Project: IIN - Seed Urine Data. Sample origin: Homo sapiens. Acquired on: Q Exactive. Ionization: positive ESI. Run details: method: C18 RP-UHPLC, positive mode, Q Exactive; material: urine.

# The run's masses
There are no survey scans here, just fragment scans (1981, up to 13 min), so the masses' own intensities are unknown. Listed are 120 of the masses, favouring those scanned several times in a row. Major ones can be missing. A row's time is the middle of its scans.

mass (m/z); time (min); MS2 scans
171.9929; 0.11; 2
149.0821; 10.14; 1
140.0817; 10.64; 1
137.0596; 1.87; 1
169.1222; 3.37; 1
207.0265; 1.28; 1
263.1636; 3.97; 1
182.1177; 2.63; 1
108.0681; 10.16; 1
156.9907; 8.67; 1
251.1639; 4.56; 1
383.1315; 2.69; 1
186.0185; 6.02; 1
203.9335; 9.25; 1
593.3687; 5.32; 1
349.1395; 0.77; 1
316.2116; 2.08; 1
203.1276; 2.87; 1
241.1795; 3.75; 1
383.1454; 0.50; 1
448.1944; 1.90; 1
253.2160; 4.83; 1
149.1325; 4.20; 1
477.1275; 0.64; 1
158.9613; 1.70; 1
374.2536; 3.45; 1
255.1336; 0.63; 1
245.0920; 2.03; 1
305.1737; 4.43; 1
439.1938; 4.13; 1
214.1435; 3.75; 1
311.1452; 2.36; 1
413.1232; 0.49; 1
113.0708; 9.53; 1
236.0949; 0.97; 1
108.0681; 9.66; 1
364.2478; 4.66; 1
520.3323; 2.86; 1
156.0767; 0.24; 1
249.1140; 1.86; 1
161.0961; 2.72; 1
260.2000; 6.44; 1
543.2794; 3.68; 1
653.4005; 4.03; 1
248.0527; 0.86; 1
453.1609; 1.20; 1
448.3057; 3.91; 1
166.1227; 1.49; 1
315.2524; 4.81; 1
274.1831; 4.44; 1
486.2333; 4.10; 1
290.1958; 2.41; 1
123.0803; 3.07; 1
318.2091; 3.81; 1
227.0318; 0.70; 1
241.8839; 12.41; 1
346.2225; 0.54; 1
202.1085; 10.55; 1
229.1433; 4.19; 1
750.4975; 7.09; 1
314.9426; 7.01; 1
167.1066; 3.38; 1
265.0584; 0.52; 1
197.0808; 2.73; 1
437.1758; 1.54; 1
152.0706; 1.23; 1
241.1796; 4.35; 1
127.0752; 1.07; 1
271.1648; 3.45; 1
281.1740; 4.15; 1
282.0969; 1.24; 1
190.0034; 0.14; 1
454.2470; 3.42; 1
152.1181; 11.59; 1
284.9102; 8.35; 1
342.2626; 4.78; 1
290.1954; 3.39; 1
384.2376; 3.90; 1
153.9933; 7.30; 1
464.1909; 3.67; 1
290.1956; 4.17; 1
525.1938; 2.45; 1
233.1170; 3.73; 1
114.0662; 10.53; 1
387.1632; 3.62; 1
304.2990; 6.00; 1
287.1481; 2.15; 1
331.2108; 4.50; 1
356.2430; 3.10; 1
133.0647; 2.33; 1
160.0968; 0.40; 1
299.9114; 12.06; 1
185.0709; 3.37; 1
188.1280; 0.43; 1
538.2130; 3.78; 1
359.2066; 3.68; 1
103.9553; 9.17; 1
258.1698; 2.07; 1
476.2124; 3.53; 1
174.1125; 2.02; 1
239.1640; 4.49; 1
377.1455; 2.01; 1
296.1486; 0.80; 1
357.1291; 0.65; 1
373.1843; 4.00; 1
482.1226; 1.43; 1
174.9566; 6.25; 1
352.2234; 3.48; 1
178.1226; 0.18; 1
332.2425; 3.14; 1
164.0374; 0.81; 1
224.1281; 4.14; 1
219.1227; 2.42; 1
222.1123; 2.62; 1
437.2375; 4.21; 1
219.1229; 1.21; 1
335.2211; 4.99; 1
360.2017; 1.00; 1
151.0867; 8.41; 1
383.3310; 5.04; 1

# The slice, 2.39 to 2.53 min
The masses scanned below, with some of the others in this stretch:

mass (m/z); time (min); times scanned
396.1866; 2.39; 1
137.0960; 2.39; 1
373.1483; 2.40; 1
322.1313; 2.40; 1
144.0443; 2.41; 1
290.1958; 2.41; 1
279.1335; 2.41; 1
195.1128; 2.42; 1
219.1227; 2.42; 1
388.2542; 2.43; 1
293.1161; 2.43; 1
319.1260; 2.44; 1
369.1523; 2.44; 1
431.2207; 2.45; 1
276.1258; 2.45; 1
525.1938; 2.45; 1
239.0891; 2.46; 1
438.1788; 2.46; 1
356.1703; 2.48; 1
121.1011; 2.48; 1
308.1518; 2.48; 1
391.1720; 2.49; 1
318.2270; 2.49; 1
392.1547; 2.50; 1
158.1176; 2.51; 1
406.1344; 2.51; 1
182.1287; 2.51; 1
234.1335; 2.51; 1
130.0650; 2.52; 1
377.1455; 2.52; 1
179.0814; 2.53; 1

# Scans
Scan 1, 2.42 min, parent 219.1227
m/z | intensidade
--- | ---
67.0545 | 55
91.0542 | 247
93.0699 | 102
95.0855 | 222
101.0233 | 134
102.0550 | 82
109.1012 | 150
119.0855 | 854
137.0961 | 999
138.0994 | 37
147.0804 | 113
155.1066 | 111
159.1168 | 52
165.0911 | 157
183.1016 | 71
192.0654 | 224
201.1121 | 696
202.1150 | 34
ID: Likely formula C10H18O5 ([M+H]+, ion C10H19O5+). Confidence 0.99. Likely class: Hydroxy acids and derivatives.
Annotated peaks:
- 201.1121 C10H17O4+ (loss of H2O)
- 183.1016 C10H15O3+ (loss of 2 H2O)
- 165.0911 C10H13O2+ (loss of 3 H2O)
- 155.1066 C9H15O2+ (loss of CH2O2 + H2O)
- 147.0804 C10H11O+
- 137.0961 C9H13O+
- 119.0855 C9H11+
- 109.1012 C8H13+
- 101.0233 C4H5O3+
- 95.0855 C7H11+
- 93.0699 C7H9+
- 91.0542 C7H7+
- 67.0545 C5H7+

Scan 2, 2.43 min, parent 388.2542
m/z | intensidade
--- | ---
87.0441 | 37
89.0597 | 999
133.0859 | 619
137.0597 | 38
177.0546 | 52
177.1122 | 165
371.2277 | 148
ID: [M+NH4]+ of C16H34O9, probably Octaethylene glycol, OCCOCCOCCOCCOCCOCCOCCOCCO. Confidence 0.89. Likely class: Organooxygen compounds.
Annotated peaks:
- 371.2277 C16H35O9+ (loss of NH3)
- 177.1122 C8H17O4+ (piece *CCOCCOCCOCCO)
- 177.0546 C10H9O3+
- 133.0859 C6H13O3+ (piece *CCOCCOCCO)
- 89.0597 C4H9O2+ (piece *CCOCCO)
Possible structures for C16H34O9 [M+NH4]+ (probability):
- Octaethylene glycol, OCCOCCOCCOCCOCCOCCOCCOCCO, p=0.89
- something else, p=0.11

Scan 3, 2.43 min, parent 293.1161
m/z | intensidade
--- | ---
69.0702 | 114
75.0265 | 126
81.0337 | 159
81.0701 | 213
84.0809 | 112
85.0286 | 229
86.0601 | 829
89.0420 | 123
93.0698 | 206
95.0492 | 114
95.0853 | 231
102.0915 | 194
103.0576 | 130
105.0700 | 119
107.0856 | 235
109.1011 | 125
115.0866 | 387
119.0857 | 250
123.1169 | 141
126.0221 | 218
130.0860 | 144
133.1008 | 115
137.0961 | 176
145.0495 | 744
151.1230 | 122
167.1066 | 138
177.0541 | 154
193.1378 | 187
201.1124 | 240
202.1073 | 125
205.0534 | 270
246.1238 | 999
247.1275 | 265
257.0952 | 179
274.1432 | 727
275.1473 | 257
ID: Mass differences fit 2 H2O to 257.0952. Fragments with one fitting formula: 151.1230 C9H15N2+, 145.0495 C6H9O4+, 137.0961 C9H13O+, 133.1008 C10H13+, 130.0860 C6H12NO2+, 123.1169 C9H15+, 119.0857 C9H11+, 115.0866 C5H11N2O+, 109.1011 C8H13+, 107.0856 C8H11+, 105.0700 C8H9+, 102.0915 C5H12NO+, 95.0853 C7H11+, 95.0492 C6H7O+, 93.0698 C7H9+, 86.0601 C4H8NO+, 85.0286 C4H5O2+, 84.0809 C5H10N+, 81.0701 C6H9+, 81.0337 C5H5O+, 69.0702 C5H9+.

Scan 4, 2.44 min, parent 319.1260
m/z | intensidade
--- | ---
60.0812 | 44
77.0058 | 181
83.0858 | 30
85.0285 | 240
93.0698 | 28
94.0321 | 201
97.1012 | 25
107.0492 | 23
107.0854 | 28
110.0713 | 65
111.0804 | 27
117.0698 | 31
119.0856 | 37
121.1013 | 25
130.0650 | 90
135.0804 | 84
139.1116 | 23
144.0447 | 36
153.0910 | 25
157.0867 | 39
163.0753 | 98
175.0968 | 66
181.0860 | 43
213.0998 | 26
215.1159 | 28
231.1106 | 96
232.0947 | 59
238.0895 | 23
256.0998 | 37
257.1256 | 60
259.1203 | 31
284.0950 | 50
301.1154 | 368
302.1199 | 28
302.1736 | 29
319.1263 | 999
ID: Likely formula C14H20N2O5 ([M+Na]+, ion C14H20N2NaO5+). Confidence 0.84.
Annotated peaks:
- 319.1263 C14H20N2NaO5+ (precursor)
- 301.1154 C14H18N2NaO4+ (loss of H2O)
- 257.1256 C13H18N2NaO2+ (loss of CH2O3)
- 232.0947 C11H15NNaO3+ (loss of C3H5NO2)
- 231.1106 C11H16N2NaO2+ (loss of C3H4O3)
- 215.1159 C11H16N2NaO+
- 213.0998 C11H14N2NaO+
- 181.0860 C10H13O3+
- 175.0968 C8H15O4+
- 163.0753 C10H11O2+
- 157.0867 C8H13O3+
- 153.0910 C9H13O2+
- 144.0447 C9H6NO+
- 139.1116 C9H15O+
- 135.0804 C9H11O+
- 130.0650 C9H8N+
- 121.1013 C9H13+
- 119.0856 C9H11+
- 117.0698 C9H9+
- 111.0804 C7H11O+
- 107.0854 C8H11+
- 107.0492 C7H7O+
- 97.1012 C7H13+
- 93.0698 C7H9+
- 85.0285 C4H5O2+
- 83.0858 C6H11+
- 60.0812 C3H10N+
Possible structures for C14H20N2O5 [M+Na]+ (probability):
- CC(=O)NC(CCCCn1c(C=O)ccc1CO)C(=O)O (in silico), p=0.13
- CC=CC1CC(C(=O)O)N2C(=O)CC(O)C(NC(C)=O)C12, p=0.10
- something else, p=0.77

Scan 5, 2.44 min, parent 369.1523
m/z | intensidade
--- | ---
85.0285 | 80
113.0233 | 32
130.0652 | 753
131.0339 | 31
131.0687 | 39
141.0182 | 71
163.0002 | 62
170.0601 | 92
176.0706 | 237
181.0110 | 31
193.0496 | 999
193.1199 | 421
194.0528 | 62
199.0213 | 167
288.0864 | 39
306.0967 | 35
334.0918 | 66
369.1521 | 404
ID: Likely formula C16H26O8 ([M+Na]+, ion C16H26NaO8+). Confidence 0.86.
Annotated peaks:
- 369.1521 C16H26NaO8+ (precursor)
- 199.0213 C6H8NaO6+
- 193.1199 C10H18NaO2+
- 193.0496 C10H9O4+
- 163.0002 C6H4NaO4+
- 141.0182 C6H5O4+
- 85.0285 C4H5O2+

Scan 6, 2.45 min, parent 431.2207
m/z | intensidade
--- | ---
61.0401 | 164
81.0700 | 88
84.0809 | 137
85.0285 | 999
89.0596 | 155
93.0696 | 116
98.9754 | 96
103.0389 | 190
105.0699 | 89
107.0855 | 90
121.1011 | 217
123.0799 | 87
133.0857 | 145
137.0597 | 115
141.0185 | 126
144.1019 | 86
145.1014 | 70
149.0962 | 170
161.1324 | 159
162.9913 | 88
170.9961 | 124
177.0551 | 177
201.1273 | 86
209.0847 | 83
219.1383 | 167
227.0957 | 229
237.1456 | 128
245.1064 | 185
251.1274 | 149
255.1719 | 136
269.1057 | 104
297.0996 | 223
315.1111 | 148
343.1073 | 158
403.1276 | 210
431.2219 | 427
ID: Fragments with one fitting formula: 161.1324 C12H17+, 149.0962 C10H13O+, 145.1014 C11H13+, 144.1019 C7H14NO2+, 141.0185 C6H5O4+, 133.0857 C6H13O3+, 121.1011 C9H13+, 107.0855 C8H11+, 105.0699 C8H9+, 103.0389 C4H7O3+, 93.0696 C7H9+, 89.0596 C4H9O2+, 85.0285 C4H5O2+, 84.0809 C5H10N+, 81.0700 C6H9+. Often a marker: 89.0596 (polyethylene glycol unit); isomers are possible.

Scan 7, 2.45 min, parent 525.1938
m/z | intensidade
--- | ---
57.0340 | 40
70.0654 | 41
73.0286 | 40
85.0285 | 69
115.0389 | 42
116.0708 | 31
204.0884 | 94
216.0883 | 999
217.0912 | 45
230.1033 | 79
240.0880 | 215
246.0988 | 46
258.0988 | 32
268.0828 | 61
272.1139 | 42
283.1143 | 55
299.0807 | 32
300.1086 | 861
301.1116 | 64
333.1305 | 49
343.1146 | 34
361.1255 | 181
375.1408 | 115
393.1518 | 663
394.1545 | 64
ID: [M+H]+ of C21H28N6O10; best candidate, uncertain: COC(=O)NC(C(=O)OC)C(O)Cc1c(C)nc2n(C)c3c(ncn3C3OC(CO)C(O)C3O)c(=O)n12. Confidence 0.59. Likely class: Purine nucleosides.
Annotated peaks:
- 393.1518 C16H21N6O6+
- 268.0828 C13H10N5O2+
- 246.0988 C11H12N5O2+
- 240.0880 C12H10N5O+
- 230.1033 C11H12N5O+
- 216.0883 C10H10N5O+
- 204.0884 C9H10N5O+
- 115.0389 C5H7O3+
- 85.0285 C4H5O2+
- 70.0654 C4H8N+
- 57.0340 C3H5O+
Possible structures for C21H28N6O10 [M+H]+ (probability):
- COC(=O)NC(C(=O)OC)C(O)Cc1c(C)nc2n(C)c3c(ncn3C3OC(CO)C(O)C3O)c(=O)n12, p=0.59
- something else, p=0.41

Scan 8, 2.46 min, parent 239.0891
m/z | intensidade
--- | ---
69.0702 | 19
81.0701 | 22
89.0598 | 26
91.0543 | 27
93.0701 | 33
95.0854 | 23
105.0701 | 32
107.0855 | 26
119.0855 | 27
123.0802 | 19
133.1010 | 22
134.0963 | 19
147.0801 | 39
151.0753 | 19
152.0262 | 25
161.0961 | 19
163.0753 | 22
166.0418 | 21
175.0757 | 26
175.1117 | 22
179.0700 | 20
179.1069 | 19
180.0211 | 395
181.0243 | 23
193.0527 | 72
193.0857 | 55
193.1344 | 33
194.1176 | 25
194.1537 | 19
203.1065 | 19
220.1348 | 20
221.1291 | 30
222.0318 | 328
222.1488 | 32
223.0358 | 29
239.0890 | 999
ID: Tentative composition C10H16NaO5+. This scan alone may not settle the call.

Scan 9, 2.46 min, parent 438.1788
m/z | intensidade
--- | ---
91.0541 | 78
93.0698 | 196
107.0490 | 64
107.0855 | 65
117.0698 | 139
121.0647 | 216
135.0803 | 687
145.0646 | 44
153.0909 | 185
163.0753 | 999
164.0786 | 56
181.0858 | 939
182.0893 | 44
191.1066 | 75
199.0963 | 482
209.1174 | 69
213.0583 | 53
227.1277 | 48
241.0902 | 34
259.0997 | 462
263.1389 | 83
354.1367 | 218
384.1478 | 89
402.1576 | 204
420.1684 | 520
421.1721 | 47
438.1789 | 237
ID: Mass differences fit H2O to 420.1684, 2 H2O to 402.1576. Candidate ion formulas, none certain: C18H32NO9S+, score 0.65; C21H29ClN3O5+, score 0.09; C20H29N3O6P+, score 0.09. Assuming C18H32NO9S+: assigned ions: 420.1684 C18H30NO8S+, 402.1576 C18H28NO7S+, 384.1478 C18H26NO6S+, 354.1367 C17H24NO5S+, 259.0997 C12H19O4S+, 227.1277 C12H19O4+, 213.0583 C10H13O3S+, 209.1174 C12H17O3+, 199.0963 C10H15O4+, 191.1066 C12H15O2+, 181.0858 C10H13O3+, 163.0753 C10H11O2+, 153.0909 C9H13O2+, 145.0646 C10H9O+, 135.0803 C9H11O+, 121.0647 C8H9O+, 117.0698 C9H9+, 107.0855 C8H11+, 107.0490 C7H7O+, 93.0698 C7H9+, 91.0541 C7H7+.

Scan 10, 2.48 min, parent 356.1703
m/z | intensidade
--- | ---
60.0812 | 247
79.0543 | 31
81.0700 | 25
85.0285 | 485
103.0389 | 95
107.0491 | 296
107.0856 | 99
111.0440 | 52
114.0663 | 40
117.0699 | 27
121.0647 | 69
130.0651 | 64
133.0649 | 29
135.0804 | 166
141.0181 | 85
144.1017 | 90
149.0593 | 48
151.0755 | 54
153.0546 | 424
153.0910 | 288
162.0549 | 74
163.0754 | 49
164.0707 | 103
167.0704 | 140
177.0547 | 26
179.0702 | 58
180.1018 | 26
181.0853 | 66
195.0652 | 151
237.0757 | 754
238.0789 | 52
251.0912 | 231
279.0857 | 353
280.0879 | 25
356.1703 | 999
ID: Ion formula C17H26NO7+; adduct and structure open. Confidence 0.99.
Annotated peaks:
- 356.1703 C17H26NO7+ (precursor)
- 279.0857 C14H15O6+
- 251.0912 C13H15O5+
- 237.0757 C12H13O5+
- 195.0652 C10H11O4+
- 181.0853 C10H13O3+
- 179.0702 C10H11O3+
- 167.0704 C9H11O3+
- 164.0707 C9H10NO2+
- 163.0754 C10H11O2+
- 162.0549 C9H8NO2+
- 153.0910 C9H13O2+
- 153.0546 C8H9O3+
- 151.0755 C9H11O2+
- 149.0593 C9H9O2+
- 144.1017 C7H14NO2+
- 141.0181 C6H5O4+
- 135.0804 C9H11O+
- 130.0651 C9H8N+
- 121.0647 C8H9O+
- 111.0440 C6H7O2+
- 107.0856 C8H11+
- 107.0491 C7H7O+
- 103.0389 C4H7O3+
- 85.0285 C4H5O2+
- 79.0543 C6H7+
- 60.0812 C3H10N+

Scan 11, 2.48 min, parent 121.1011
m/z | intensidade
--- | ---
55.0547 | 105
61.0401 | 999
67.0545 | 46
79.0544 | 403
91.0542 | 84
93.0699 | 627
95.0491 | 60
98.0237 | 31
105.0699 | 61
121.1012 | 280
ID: Tentative composition C9H13+. Confidence 0.66.
Annotated peaks:
- 121.1012 C9H13+ (precursor)
- 105.0699 C8H9+ (loss of CH4)
- 93.0699 C7H9+ (loss of C2H4)
- 91.0542 C7H7+ (loss of C2H6)
- 79.0544 C6H7+ (loss of C3H6)
- 67.0545 C5H7+ (loss of C4H6)
- 55.0547 C4H7+ (loss of C5H6)

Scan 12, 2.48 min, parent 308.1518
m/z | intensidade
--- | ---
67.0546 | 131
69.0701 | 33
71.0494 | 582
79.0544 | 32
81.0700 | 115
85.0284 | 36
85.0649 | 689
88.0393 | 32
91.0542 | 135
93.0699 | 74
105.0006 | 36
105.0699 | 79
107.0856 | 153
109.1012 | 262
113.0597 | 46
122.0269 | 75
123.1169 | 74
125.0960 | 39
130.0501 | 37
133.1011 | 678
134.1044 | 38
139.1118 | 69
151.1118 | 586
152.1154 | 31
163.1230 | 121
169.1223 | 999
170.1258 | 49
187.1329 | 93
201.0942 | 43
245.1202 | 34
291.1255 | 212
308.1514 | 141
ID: Ion formula C13H26NO5S+; adduct and structure open. Confidence 0.98. Likely class: Carboxylic acids and derivatives.
Annotated peaks:
- 308.1514 C13H26NO5S+ (precursor)
- 291.1255 C13H23O5S+ (loss of NH3)
- 201.0942 C10H17O2S+
- 187.1329 C10H19O3+
- 169.1223 C10H17O2+
- 151.1118 C10H15O+
- 139.1118 C9H15O+
- 133.1011 C10H13+
- 123.1169 C9H15+
- 122.0269 C3H8NO2S+
- 113.0597 C6H9O2+
- 109.1012 C8H13+
- 107.0856 C8H11+
- 105.0699 C8H9+
- 93.0699 C7H9+
- 91.0542 C7H7+
- 85.0649 C5H9O+
- 81.0700 C6H9+
- 71.0494 C4H7O+
- 67.0546 C5H7+

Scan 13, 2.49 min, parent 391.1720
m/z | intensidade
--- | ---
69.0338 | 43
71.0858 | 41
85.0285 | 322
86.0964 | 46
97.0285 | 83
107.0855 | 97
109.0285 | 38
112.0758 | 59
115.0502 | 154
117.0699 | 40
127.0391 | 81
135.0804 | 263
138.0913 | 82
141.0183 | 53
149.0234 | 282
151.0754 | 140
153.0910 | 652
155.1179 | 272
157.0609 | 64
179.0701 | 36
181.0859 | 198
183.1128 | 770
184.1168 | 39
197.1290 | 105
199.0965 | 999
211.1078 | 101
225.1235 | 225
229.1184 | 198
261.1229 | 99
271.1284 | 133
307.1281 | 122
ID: Mass differences fit C6H10O5 to 229.1184, C6H12O6 to 211.1078. Fragments with one fitting formula: 157.0609 C6H9N2O3+, 155.1179 C8H15N2O+, 141.0183 C6H5O4+, 138.0913 C8H12NO+, 135.0804 C9H11O+, 127.0391 C6H7O3+, 115.0502 C4H7N2O2+, 112.0758 C6H10NO+, 107.0855 C8H11+, 97.0285 C5H5O2+, 85.0285 C4H5O2+. Candidate ion formulas, none certain: C17H23N6O5+, score 0.15; C16H27N2O9+, score 0.09.

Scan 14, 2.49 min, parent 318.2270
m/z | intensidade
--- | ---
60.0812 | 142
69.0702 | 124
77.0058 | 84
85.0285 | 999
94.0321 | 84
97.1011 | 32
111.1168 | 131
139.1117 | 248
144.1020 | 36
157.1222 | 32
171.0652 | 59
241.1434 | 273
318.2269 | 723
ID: CAR 9:0;O, C16H31NO5, [M+H]+; acylcarnitine by its class-specific fragments.
Annotated peaks:
- 318.2269 C16H32NO5+ (precursor)
- 241.1434 C13H21O4+
- 171.0652 C8H11O4+
- 139.1117 C9H15O+
- 111.1168 C8H15+
- 85.0285 C4H5O2+
- 69.0702 C5H9+
- 60.0812 C3H10N+

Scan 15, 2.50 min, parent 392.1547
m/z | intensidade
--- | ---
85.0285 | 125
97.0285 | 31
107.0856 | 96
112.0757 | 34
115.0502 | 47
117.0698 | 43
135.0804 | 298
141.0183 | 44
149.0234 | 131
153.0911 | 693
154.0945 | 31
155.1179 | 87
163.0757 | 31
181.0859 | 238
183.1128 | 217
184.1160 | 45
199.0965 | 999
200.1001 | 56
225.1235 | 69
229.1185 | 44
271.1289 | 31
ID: Likely formula C16H22O10 ([M+NH4]+, ion C16H26NO10+). Confidence 0.97.
Annotated peaks:
- 199.0965 C10H15O4+
- 181.0859 C10H13O3+
- 153.0911 C9H13O2+
- 149.0234 C8H5O3+
- 141.0183 C6H5O4+
- 135.0804 C9H11O+
- 117.0698 C9H9+
- 107.0856 C8H11+
- 85.0285 C4H5O2+

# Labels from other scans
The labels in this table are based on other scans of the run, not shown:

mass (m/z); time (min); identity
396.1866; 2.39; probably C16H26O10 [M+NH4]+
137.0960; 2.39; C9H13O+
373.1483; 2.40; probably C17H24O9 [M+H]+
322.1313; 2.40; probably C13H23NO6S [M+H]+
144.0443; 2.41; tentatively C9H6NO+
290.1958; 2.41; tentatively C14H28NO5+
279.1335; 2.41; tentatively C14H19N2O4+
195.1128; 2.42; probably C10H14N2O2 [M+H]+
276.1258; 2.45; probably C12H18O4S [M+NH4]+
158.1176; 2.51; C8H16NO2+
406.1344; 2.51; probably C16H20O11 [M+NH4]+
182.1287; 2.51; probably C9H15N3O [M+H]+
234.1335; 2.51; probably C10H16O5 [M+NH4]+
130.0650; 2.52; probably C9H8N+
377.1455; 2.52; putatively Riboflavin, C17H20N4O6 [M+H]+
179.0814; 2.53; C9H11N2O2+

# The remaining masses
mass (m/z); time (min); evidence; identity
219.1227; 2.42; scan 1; probably C10H18O5 [M+H]+
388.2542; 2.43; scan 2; likely Octaethylene glycol, C16H34O9 [M+NH4]+, usually a lab contaminant
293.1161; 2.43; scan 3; unknown
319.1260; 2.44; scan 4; probably C14H20N2O5 [M+Na]+
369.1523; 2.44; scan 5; probably C16H26O8 [M+Na]+
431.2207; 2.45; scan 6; unknown
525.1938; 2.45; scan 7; tentatively COC(=O)NC(C(=O)OC)C(O)Cc1c(C)nc2n(C)c3c(ncn3C3OC(CO)C(O)C3O)c(=O)n12, C21H28N6O10 [M+H]+
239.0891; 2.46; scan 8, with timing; probably [M+Na]+ of the molecule that gives 234.1335 (C10H16O5)
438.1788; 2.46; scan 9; unknown
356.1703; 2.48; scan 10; C17H26NO7+
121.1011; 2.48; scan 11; tentatively C9H13+
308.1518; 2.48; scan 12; C13H26NO5S+
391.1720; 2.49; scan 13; unknown
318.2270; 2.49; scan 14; CAR 9:0;O, C16H31NO5 [M+H]+
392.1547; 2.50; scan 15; probably C16H22O10 [M+NH4]+

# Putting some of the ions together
- At 2.51 min, 2 masses probably come from one molecule, C10H16O5: 234.1335 [M+NH4]+ and 239.0891 [M+Na]+.